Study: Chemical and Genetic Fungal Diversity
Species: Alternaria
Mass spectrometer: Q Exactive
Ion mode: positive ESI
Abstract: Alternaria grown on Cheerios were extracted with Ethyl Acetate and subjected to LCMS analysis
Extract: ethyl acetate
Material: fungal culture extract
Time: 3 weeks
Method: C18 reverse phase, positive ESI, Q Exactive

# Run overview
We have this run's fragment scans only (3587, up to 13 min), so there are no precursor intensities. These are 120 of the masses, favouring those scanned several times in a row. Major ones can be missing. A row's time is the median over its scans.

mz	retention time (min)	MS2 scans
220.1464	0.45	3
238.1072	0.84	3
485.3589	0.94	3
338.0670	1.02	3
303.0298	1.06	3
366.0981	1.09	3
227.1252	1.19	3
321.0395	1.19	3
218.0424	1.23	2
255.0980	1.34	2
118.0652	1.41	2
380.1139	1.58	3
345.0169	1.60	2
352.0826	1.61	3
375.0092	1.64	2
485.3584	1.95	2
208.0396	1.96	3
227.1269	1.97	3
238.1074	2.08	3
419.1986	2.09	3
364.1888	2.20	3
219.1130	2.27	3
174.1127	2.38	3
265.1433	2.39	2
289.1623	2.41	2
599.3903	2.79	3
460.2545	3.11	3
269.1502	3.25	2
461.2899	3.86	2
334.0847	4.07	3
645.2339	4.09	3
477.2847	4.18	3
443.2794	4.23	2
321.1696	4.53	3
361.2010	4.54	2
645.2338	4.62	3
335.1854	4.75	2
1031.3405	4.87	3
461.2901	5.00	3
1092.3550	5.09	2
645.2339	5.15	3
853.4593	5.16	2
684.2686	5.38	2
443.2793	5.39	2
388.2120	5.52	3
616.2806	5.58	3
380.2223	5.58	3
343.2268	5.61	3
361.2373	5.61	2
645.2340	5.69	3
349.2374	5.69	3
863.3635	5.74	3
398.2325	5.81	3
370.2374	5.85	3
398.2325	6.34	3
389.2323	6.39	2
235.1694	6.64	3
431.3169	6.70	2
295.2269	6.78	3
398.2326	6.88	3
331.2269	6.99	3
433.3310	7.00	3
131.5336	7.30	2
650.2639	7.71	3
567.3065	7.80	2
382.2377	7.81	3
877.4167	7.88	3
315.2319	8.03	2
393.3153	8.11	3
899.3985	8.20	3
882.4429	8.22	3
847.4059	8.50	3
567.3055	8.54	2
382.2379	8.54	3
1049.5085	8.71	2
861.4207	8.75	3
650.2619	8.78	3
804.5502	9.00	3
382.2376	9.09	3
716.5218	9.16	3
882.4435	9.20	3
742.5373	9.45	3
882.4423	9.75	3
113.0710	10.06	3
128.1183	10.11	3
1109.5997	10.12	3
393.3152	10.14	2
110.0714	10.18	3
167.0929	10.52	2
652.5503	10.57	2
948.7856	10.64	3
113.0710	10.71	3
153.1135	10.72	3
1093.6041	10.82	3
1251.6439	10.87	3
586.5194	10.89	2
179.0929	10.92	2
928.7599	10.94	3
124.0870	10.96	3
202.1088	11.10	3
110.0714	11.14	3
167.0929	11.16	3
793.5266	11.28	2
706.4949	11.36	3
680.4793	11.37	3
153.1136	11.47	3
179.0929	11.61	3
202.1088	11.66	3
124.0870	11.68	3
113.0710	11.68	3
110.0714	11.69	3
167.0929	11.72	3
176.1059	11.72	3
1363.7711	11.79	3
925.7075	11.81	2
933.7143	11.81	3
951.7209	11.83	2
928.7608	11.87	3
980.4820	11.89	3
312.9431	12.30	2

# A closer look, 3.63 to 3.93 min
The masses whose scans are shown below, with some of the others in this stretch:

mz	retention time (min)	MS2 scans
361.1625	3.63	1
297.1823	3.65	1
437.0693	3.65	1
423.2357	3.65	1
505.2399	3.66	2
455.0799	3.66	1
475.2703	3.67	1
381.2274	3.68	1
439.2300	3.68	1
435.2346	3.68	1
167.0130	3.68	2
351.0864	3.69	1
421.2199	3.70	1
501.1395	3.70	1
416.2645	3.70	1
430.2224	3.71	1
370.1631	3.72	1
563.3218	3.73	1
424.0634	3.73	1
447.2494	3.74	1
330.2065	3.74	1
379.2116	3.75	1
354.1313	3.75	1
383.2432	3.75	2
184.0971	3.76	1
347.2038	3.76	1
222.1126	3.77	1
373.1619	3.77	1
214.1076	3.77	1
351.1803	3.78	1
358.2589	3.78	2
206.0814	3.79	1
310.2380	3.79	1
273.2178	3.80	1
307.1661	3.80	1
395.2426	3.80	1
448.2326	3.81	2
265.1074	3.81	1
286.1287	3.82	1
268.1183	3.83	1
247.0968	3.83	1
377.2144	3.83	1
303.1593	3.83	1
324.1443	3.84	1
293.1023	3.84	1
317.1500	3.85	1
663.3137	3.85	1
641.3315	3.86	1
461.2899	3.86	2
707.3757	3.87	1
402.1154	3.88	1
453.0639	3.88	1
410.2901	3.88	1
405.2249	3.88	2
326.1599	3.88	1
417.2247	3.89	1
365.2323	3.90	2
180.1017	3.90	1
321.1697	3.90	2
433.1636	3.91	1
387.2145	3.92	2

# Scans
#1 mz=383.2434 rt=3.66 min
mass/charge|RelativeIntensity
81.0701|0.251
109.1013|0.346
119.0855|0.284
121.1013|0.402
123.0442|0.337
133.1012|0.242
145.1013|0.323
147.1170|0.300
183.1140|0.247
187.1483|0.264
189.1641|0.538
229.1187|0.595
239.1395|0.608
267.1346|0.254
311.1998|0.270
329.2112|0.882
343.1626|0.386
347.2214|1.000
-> Likely formula C21H34O6 ([M+H]+, ion C21H35O6+). Class: Prenol lipids.
Peak assignments: 81.0701 = C6H9+; 109.1013 = C8H13+; 119.0855 = C9H11+; 121.1013 = C9H13+; 123.0442 = C7H7O2+; 133.1012 = C10H13+; 145.1013 = C11H13+; 147.1170 = C11H15+; 187.1483 = C14H19+ loss of C7H16O6; 189.1641 = C14H21+ loss of C7H14O6; 311.1998 = C21H27O2+; 329.2112 = C21H29O3+ loss of 3 H2O; 347.2214 = C21H31O4+ loss of 2 H2O

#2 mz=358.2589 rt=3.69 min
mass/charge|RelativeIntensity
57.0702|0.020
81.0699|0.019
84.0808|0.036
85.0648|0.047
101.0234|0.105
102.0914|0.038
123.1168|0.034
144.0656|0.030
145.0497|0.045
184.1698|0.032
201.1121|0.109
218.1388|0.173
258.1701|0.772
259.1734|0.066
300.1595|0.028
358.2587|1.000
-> Likely formula C19H35NO5 ([M+H]+, ion C19H36NO5+).
Peak assignments: 84.0808 = C5H10N+; 85.0648 = C5H9O+; 101.0234 = C4H5O3+; 102.0914 = C5H12NO+; 123.1168 = C9H15+; 145.0497 = C6H9O4+; 184.1698 = C11H22NO+ loss of C8H14O4; 201.1121 = C10H17O4+ loss of C9H19NO; 218.1388 = C10H20NO4+ loss of C9H16O; 258.1701 = C13H24NO4+ loss of C6H12O; 358.2587 = precursor
Structure candidates for C19H35NO5 [M+H]+, most likely first: CCCCOC(=O)CCC(=O)OCCN1C(C)(C)CC(O)CC1(C)C (in silico): 20%; CC(C)COC(=O)CCC(=O)OCCN1C(C)(C)CC(O)CC1(C)C (in silico): 3%; other: 77%

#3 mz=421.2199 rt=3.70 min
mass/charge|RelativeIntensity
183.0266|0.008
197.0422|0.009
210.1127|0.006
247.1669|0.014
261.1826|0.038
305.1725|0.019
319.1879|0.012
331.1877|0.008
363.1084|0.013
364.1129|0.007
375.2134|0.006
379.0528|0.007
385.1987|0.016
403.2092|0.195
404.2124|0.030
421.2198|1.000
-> Likely formula C21H34O7 ([M+Na]+, ion C21H34NaO7+).
Peak assignments: 183.0266 = C6H8NaO5+; 197.0422 = C7H10NaO5+; 247.1669 = C14H24NaO2+ loss of C7H10O5; 261.1826 = C15H26NaO2+ loss of C6H8O5; 305.1725 = C16H26NaO4+ loss of C5H8O3; 319.1879 = C17H28NaO4+ loss of C4H6O3; 331.1877 = C18H28NaO4+ loss of C3H6O3; 403.2092 = C21H32NaO6+ loss of H2O; 421.2198 = precursor

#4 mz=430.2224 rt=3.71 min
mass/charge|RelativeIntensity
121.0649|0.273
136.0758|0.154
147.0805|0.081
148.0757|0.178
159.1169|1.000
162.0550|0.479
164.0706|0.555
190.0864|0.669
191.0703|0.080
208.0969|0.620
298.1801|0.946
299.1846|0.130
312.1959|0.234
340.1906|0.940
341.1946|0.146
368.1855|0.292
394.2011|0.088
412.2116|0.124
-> Ion formula C24H32NO6+; adduct and structure open.
Peak assignments: 121.0649 = C8H9O+; 136.0758 = C8H10NO+; 147.0805 = C10H11O+; 148.0757 = C9H10NO+; 159.1169 = C12H15+; 162.0550 = C9H8NO2+; 164.0706 = C9H10NO2+; 190.0864 = C11H12NO2+; 191.0703 = C11H11O3+; 208.0969 = C11H14NO3+; 298.1801 = C19H24NO2+ loss of C5H8O4; 312.1959 = C20H26NO2+ loss of C4H6O4; 340.1906 = C21H26NO3+ loss of C3H6O3; 368.1855 = C22H26NO4+ loss of C2H6O2; 394.2011 = C24H28NO4+ loss of 2 H2O; 412.2116 = C24H30NO5+ loss of H2O

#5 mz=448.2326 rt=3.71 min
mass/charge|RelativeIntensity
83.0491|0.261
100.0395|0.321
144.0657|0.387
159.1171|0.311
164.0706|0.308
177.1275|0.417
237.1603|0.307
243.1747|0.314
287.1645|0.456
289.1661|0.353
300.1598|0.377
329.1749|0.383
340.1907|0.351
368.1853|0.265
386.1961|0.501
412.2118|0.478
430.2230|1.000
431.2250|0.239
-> Likely formula C24H33NO7 ([M+H]+, ion C24H34NO7+).
Peak assignments: 83.0491 = C5H7O+; 100.0395 = C4H6NO2+; 144.0657 = C6H10NO3+; 159.1171 = C12H15+; 164.0706 = C9H10NO2+; 177.1275 = C12H17O+; 243.1747 = C17H23O+; 287.1645 = C18H23O3+ loss of C6H11NO4; 300.1598 = C18H22NO3+ loss of C6H12O4; 329.1749 = C20H25O4+ loss of C4H9NO3; 340.1907 = C21H26NO3+ loss of C3H8O4; 368.1853 = C22H26NO4+; 386.1961 = C22H28NO5+ loss of C2H6O2; 412.2118 = C24H30NO5+ loss of 2 H2O; 430.2230 = C24H32NO6+ loss of H2O

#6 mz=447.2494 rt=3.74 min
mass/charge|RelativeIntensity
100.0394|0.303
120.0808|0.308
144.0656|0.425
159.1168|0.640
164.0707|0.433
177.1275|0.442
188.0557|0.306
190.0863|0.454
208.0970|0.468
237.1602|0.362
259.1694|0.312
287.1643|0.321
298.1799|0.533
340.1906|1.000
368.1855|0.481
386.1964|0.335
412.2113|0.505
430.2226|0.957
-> Likely formula C24H31NO6 ([M+NH4]+, ion C24H35N2O6+).
Peak assignments: 100.0394 = C4H6NO2+; 120.0808 = C8H10N+; 144.0656 = C6H10NO3+; 159.1168 = C12H15+; 164.0707 = C9H10NO2+; 177.1275 = C12H17O+; 188.0557 = C7H10NO5+; 190.0863 = C11H12NO2+; 208.0970 = C11H14NO3+; 237.1602 = C13H21N2O2+; 259.1694 = C17H23O2+ loss of C7H12N2O4; 287.1643 = C18H23O3+ loss of C6H12N2O3; 298.1799 = C19H24NO2+ loss of C5H11NO4; 340.1906 = C21H26NO3+ loss of C3H9NO3; 368.1855 = C22H26NO4+; 386.1964 = C22H28NO5+ loss of C2H7NO; 412.2113 = C24H30NO5+ loss of H2O + NH3; 430.2226 = C24H32NO6+ loss of NH3

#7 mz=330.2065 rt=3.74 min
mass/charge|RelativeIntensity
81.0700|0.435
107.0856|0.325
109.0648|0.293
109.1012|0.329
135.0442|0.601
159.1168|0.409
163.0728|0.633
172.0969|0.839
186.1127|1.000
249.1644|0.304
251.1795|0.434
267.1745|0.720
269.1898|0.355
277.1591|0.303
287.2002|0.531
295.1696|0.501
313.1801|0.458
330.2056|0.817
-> Ion formula C20H28NO3+; adduct and structure open.
Peak assignments: 81.0700 = C6H9+; 107.0856 = C8H11+; 109.0648 = C7H9O+; 109.1012 = C8H13+; 135.0442 = C8H7O2+ loss of C12H21NO; 159.1168 = C12H15+ loss of C8H13NO3; 172.0969 = C8H14NO3+ loss of C12H14; 186.1127 = C9H16NO3+ loss of C11H12; 249.1644 = C19H21+; 251.1795 = C19H23+ loss of CH5NO3; 267.1745 = C19H23O+ loss of CH5NO2; 269.1898 = C19H25O+ loss of CH3NO2; 277.1591 = C20H21O+ loss of 2 H2O + NH3; 287.2002 = C19H27O2+ loss of HNCO; 295.1696 = C20H23O2+ loss of H2O + NH3; 313.1801 = C20H25O3+ loss of NH3; 330.2056 = precursor

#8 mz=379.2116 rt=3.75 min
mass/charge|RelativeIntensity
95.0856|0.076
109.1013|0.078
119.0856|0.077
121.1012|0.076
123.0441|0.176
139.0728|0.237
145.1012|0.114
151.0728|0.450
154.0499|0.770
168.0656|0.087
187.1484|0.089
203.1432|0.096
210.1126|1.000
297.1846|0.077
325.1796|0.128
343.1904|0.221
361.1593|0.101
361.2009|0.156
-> Likely formula C21H30O6 ([M+H]+, ion C21H31O6+). Much of the strong signal is not assigned to this ion.

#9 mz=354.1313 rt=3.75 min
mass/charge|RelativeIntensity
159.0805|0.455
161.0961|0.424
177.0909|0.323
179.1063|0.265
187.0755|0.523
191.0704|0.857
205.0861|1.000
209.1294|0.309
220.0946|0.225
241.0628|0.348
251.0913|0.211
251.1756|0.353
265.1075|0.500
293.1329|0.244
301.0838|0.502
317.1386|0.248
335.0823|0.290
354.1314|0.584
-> Reads as calcium adduct ion (CaC11H26N2O8+).

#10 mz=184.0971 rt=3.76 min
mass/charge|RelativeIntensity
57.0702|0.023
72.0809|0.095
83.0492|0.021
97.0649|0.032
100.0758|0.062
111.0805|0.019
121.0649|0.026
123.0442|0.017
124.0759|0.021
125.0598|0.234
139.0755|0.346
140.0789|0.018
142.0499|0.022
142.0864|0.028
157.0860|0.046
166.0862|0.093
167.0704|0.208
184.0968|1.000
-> Likely formula C9H13NO3 ([M+H]+, ion C9H14NO3+).
Peak assignments: 57.0702 = C4H9+ loss of C5H5NO3; 72.0809 = C4H10N+ loss of C5H4O3; 83.0492 = C5H7O+ loss of C4H7NO2; 97.0649 = C6H9O+ loss of C3H5NO2; 100.0758 = C5H10NO+ loss of C4H4O2; 111.0805 = C7H11O+ loss of C2H3NO2; 121.0649 = C8H9O+ loss of CH5NO2; 123.0442 = C7H7O2+ loss of C2H7NO; 124.0759 = C7H10NO+ loss of C2H4O2; 125.0598 = C7H9O2+ loss of C2H5NO; 139.0755 = C8H11O2+ loss of CH3NO; 142.0499 = C6H8NO3+ loss of C3H6; 142.0864 = C7H12NO2+ loss of C2H2O; 157.0860 = C8H13O3+ loss of HCN; 166.0862 = C9H12NO2+ loss of H2O; 167.0704 = C9H11O3+ loss of NH3; 184.0968 = precursor
Structure candidates for C9H13NO3 [M+H]+, most likely first: 3-Aipta, CC(=O)C1=C(O)C(C(C)C)NC1=O: 15%; other: 85%

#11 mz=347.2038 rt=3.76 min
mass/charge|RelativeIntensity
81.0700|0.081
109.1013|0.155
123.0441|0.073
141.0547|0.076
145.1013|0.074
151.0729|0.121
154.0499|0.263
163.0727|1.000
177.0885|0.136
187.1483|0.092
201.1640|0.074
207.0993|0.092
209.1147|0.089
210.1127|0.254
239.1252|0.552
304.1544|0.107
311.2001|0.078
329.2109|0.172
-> [M+H]+ of C13H26N6O5; a weak lead is COCNc1nc(N(COC)COC)nc(N(COC)COC)n1 or something close to it. A better scan would help confirm this.
Peak assignments: 81.0700 = C6H9+; 109.1013 = C8H13+; 123.0441 = C7H7O2+; 141.0547 = C7H9O3+; 154.0499 = C7H8NO3+ loss of C6H19N5O2; 163.0727 = C6H7N6+; 177.0885 = C7H9N6+
Structure candidates for C13H26N6O5 [M+H]+, most likely first: COCNc1nc(N(COC)COC)nc(N(COC)COC)n1: 31%; other: 69%

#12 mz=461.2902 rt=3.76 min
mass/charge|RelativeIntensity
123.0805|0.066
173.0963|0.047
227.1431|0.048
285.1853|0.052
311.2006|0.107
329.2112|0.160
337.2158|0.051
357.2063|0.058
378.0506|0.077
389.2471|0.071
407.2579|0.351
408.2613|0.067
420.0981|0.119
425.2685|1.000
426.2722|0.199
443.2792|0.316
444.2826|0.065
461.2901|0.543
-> Ion formula C27H41O6+; adduct and structure open.
Peak assignments: 123.0805 = C8H11O+; 173.0963 = C12H13O+; 227.1431 = C16H19O+; 285.1853 = C19H25O2+ loss of C8H16O4; 311.2006 = C21H27O2+ loss of C6H14O4; 329.2112 = C21H29O3+ loss of C6H12O3; 357.2063 = C22H29O4+ loss of C5H12O2; 389.2471 = C27H33O2+; 407.2579 = C27H35O3+ loss of 3 H2O; 425.2685 = C27H37O4+ loss of 2 H2O; 443.2792 = C27H39O5+ loss of H2O; 461.2901 = precursor

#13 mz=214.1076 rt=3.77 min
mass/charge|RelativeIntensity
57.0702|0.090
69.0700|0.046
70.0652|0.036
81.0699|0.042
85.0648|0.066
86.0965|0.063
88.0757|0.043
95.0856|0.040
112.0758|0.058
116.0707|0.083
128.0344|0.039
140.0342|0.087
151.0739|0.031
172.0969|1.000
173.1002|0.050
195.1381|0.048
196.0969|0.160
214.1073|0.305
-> Likely formula C10H15NO4 ([M+H]+, ion C10H16NO4+).
Peak assignments: 57.0702 = C4H9+ loss of C6H7NO4; 69.0700 = C5H9+ loss of C5H7NO4; 81.0699 = C6H9+ loss of C4H7NO4; 85.0648 = C5H9O+ loss of C5H7NO3; 86.0965 = C5H12N+ loss of C5H4O4; 88.0757 = C4H10NO+ loss of C6H6O3; 95.0856 = C7H11+ loss of C3H5NO4; 112.0758 = C6H10NO+ loss of C4H6O3; 116.0707 = C5H10NO2+ loss of C5H6O2; 140.0342 = C6H6NO3+ loss of C4H10O; 172.0969 = C8H14NO3+ loss of C2H2O; 196.0969 = C10H14NO3+ loss of H2O; 214.1073 = precursor

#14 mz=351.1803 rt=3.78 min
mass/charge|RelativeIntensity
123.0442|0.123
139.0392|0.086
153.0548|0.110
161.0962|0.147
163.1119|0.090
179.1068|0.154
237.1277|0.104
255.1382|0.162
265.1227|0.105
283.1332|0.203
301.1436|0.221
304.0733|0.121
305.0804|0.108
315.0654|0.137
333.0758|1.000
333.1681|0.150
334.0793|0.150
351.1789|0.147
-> Likely formula C19H26O6 ([M+H]+, ion C19H27O6+).

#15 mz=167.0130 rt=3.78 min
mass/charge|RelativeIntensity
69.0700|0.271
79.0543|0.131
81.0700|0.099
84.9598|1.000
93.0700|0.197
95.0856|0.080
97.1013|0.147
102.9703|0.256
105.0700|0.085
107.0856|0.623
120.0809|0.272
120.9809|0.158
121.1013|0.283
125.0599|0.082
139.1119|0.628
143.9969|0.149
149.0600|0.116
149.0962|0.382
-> Reads as inorganic or metal-containing ion. A better scan would help confirm this.

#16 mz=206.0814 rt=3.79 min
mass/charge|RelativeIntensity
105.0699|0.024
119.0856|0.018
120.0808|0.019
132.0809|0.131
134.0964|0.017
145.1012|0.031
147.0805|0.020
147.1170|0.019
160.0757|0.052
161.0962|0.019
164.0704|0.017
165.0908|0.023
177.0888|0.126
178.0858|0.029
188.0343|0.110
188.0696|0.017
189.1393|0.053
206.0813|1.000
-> Best ion formula, uncertain: C11H12NO3+.

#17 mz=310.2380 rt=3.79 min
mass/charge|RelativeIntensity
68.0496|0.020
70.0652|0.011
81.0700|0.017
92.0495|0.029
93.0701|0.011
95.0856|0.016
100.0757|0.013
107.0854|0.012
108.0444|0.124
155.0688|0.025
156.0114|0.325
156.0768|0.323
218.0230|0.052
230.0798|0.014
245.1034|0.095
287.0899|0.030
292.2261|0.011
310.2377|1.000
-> Ion formula C18H32NO3+; adduct and structure open. A better scan would help confirm this.

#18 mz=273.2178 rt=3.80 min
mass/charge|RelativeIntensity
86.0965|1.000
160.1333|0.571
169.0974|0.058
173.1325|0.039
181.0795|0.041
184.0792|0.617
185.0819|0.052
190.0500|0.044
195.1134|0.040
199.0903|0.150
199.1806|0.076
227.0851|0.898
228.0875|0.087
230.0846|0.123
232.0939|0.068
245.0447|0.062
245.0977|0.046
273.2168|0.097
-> Likely formula C14H28N2O3 ([M+H]+, ion C14H29N2O3+).

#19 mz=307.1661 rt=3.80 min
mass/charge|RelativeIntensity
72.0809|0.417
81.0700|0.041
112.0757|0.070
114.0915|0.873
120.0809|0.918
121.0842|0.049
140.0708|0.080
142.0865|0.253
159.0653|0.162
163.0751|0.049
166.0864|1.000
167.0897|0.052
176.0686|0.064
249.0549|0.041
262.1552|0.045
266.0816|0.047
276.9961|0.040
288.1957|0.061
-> [M+H]+ of C16H22N2O4; a weak lead is Acetyl-valyl-phenylalanine, CC(=O)NC(C(=O)NC(Cc1ccccc1)C(=O)O)C(C)C or something close to it. Class: Carboxylic acids and derivatives.
Peak assignments: 72.0809 = C4H10N+; 81.0700 = C6H9+; 112.0757 = C6H10NO+ loss of C10H13NO3; 114.0915 = C6H12NO+ loss of C10H11NO3; 120.0809 = C8H10N+ loss of C8H13NO4; 140.0708 = C7H10NO2+ loss of C9H13NO2; 142.0865 = C7H12NO2+ loss of C9H11NO2; 159.0653 = C7H11O4+ loss of C9H12N2; 163.0751 = C10H11O2+ loss of C6H12N2O2; 166.0864 = C9H12NO2+ loss of C7H11NO2

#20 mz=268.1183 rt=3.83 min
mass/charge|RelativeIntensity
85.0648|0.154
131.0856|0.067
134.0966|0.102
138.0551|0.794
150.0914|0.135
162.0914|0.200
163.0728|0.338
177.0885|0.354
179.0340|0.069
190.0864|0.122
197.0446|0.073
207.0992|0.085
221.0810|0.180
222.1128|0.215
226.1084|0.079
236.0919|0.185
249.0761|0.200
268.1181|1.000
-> Best ion formula, uncertain: C13H18NO5+.
Peak assignments: 85.0648 = C5H9O+ loss of C8H9NO4; 131.0856 = C10H11+ loss of C3H7NO5; 134.0966 = C9H12N+ loss of C4H6O5; 138.0551 = C7H8NO2+ loss of C6H10O3; 150.0914 = C9H12NO+ loss of C4H6O4; 162.0914 = C10H12NO+ loss of C3H6O4; 179.0340 = C9H7O4+ loss of C4H11NO; 190.0864 = C11H12NO2+ loss of C2H6O3; 197.0446 = C9H9O5+ loss of C4H9N; 221.0810 = C12H13O4+ loss of CH5NO; 222.1128 = C12H16NO3+ loss of CH2O2; 226.1084 = C11H16NO4+ loss of C2H2O; 236.0919 = C12H14NO4+ loss of CH4O; 268.1181 = precursor

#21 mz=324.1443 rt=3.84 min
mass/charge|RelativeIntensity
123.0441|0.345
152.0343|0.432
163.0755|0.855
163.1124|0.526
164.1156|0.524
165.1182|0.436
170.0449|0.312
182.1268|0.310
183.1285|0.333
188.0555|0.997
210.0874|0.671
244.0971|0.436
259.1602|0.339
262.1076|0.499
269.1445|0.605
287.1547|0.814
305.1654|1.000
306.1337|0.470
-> Likely formula C16H21NO6 ([M+H]+, ion C16H22NO6+).
Peak assignments: 123.0441 = C7H7O2+; 152.0343 = C7H6NO3+ loss of C9H16O3; 163.0755 = C10H11O2+ loss of C6H11NO4; 163.1124 = C11H15O+ loss of C5H7NO5; 170.0449 = C7H8NO4+ loss of C9H14O2; 188.0555 = C7H10NO5+ loss of C9H12O; 244.0971 = C14H14NO3+; 262.1076 = C14H16NO4+ loss of C2H6O2; 306.1337 = C16H20NO5+ loss of H2O

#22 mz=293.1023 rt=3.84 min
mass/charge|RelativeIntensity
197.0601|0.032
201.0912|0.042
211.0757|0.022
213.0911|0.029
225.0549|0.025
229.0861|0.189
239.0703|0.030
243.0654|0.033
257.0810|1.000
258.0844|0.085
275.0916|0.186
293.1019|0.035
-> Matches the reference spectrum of Altenuene. Formula C15H16O6, ion [M+H]+, structure OC1C=C2c3cc(OC)cc(O)c3C(=O)OC2(C)CC1O. Class: Organoheterocyclic compounds > Benzopyrans.
Peak assignments: 197.0601 = C13H9O2+; 201.0912 = C13H13O2+ loss of C2H4O4; 211.0757 = C14H11O2+; 213.0911 = C14H13O2+ loss of CH4O4; 225.0549 = C14H9O3+; 229.0861 = C14H13O3+ loss of CH2O2 + H2O; 239.0703 = C15H11O3+ loss of 3 H2O; 257.0810 = C15H13O4+ loss of 2 H2O; 275.0916 = C15H15O5+ loss of H2O; 293.1019 = precursor

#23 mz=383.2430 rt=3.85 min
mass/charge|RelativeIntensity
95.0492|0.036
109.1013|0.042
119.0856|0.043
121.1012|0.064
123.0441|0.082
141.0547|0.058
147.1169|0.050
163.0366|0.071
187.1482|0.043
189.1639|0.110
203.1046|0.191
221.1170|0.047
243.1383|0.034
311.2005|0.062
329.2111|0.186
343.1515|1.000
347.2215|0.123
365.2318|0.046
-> Likely formula C21H34O6 ([M+H]+, ion C21H35O6+). Much of the strong signal is not assigned to this ion.

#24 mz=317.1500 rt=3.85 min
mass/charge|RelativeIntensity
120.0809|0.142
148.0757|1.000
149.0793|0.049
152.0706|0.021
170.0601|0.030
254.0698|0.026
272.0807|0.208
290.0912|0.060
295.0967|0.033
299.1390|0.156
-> Best ion formula, uncertain: C17H21N2O4+.
Peak assignments: 120.0809 = C8H10N+ loss of C9H11NO4; 148.0757 = C9H10NO+ loss of C8H11NO3; 299.1390 = C17H19N2O3+ loss of H2O

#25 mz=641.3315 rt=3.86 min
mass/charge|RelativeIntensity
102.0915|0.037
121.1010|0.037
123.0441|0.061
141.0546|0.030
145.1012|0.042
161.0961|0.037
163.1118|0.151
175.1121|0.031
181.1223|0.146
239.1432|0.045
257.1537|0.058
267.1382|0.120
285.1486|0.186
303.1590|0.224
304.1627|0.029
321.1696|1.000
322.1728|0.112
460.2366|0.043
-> Ion formula C36H49O10+; adduct and structure open.
Peak assignments: 123.0441 = C7H7O2+; 145.1012 = C11H13+; 163.1118 = C11H15O+; 181.1223 = C11H17O2+; 239.1432 = C17H19O+; 257.1537 = C17H21O2+; 267.1382 = C18H19O2+; 285.1486 = C18H21O3+; 303.1590 = C18H23O4+; 321.1696 = C18H25O5+

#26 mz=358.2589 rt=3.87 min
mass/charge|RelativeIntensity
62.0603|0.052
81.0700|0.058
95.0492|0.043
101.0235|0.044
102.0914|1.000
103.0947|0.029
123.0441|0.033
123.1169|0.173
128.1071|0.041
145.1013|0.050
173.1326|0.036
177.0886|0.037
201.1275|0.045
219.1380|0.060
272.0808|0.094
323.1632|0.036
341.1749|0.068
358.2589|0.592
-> Best ion formula, uncertain: C19H36NO5+.
Peak assignments: 62.0603 = C2H8NO+; 81.0700 = C6H9+; 95.0492 = C6H7O+; 101.0235 = C4H5O3+; 102.0914 = C5H12NO+; 123.1169 = C9H15+; 128.1071 = C7H14NO+; 145.1013 = C11H13+; 358.2589 = precursor
Structure candidates for C19H35NO5 [M+H]+, most likely first: CCCCOC(=O)CCC(=O)OC1CC(C)(C)N(CCO)C(C)(C)C1 (in silico): 12%; other: 88%

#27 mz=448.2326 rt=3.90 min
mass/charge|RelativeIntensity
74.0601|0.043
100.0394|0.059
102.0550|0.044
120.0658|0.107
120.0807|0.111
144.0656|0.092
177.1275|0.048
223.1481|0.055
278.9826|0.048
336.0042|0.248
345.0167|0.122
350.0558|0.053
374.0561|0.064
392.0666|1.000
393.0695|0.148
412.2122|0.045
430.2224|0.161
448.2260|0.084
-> Ion formula C24H34NO7+; adduct and structure open. A better scan would help confirm this. Much of the strong signal is not assigned to this ion.

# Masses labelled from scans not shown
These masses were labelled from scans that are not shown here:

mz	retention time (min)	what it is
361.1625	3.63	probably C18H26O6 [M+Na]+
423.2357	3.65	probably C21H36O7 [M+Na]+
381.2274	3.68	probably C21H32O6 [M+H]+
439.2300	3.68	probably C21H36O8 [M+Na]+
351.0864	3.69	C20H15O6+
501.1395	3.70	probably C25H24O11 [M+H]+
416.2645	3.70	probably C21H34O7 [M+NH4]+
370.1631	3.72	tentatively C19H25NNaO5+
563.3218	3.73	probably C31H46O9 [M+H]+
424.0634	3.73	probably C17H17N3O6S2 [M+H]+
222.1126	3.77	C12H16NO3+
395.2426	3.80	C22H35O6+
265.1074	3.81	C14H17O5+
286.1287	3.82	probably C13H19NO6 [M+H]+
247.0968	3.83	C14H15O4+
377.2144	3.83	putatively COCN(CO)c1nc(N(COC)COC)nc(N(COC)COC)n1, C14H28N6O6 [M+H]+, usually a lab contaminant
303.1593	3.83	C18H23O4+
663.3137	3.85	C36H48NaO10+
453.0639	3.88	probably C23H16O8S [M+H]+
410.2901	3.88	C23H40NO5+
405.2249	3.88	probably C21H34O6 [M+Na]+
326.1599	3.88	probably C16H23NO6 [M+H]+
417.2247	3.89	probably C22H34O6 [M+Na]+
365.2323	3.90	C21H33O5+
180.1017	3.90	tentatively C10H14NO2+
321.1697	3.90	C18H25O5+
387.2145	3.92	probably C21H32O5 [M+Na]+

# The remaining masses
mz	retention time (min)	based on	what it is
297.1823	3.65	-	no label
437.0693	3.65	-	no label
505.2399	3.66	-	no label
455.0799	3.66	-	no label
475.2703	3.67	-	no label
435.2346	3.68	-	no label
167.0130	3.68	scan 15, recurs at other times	probably an inorganic or metal-containing ion (perhaps background, or a peak's tail)
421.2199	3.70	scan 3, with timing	probably [M+Na]+ of the molecule that gives 416.2645 (C21H34O7)
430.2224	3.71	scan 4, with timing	probably [M+H]+ of the molecule that gives 447.2494 (C24H31NO6)
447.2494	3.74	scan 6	probably C24H31NO6 [M+NH4]+
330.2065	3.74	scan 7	C20H28NO3+
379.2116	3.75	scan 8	probably C21H30O6 [M+H]+ (the spectrum may be mixed)
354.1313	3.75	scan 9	probably a calcium adduct ion
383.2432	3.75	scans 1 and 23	probably C21H34O6 [M+H]+
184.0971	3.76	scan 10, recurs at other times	probably C9H13NO3 [M+H]+ (perhaps background, or a peak's tail)
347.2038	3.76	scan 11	tentatively COCNc1nc(N(COC)COC)nc(N(COC)COC)n1 or an isomer, C13H26N6O5 [M+H]+, usually a lab contaminant
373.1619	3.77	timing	probably [M+Na]+ of the molecule that gives 351.1803 (C19H26O6)
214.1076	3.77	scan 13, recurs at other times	probably C10H15NO4 [M+H]+ (perhaps background, or a peak's tail)
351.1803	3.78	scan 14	probably C19H26O6 [M+H]+
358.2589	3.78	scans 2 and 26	probably C19H35NO5 [M+H]+
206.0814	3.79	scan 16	tentatively C11H12NO3+
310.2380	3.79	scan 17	probably C18H32NO3+
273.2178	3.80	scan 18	probably C14H28N2O3 [M+H]+
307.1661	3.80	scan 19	tentatively Acetyl-valyl-phenylalanine or an isomer, C16H22N2O4 [M+H]+
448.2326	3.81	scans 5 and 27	probably C24H33NO7 [M+H]+
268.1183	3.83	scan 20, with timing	probably [M+H-H2O]+ of the molecule that gives 286.1287 (C13H19NO6)
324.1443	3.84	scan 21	probably C16H21NO6 [M+H]+
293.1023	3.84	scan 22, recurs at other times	putatively Altenuene, C15H16O6 [M+H]+ (perhaps background, or a peak's tail)
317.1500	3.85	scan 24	tentatively C17H21N2O4+
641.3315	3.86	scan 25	C36H49O10+
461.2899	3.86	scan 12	C27H41O6+
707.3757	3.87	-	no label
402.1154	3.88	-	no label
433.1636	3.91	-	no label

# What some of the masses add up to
- At 3.70 min, 2 masses probably come from one molecule, C21H34O7: 416.2645 [M+NH4]+ and 421.2199 [M+Na]+.
- At 3.74 min, 2 masses probably come from one molecule, C24H31NO6: 447.2494 [M+NH4]+ and 430.2224 [M+H]+.
- At 3.78 min, 2 masses probably come from one molecule, C19H26O6: 351.1803 [M+H]+ and 373.1619 [M+Na]+.
- At 3.82 min, 2 masses probably come from one molecule, C13H19NO6: 286.1287 [M+H]+ and 268.1183 [M+H-H2O]+.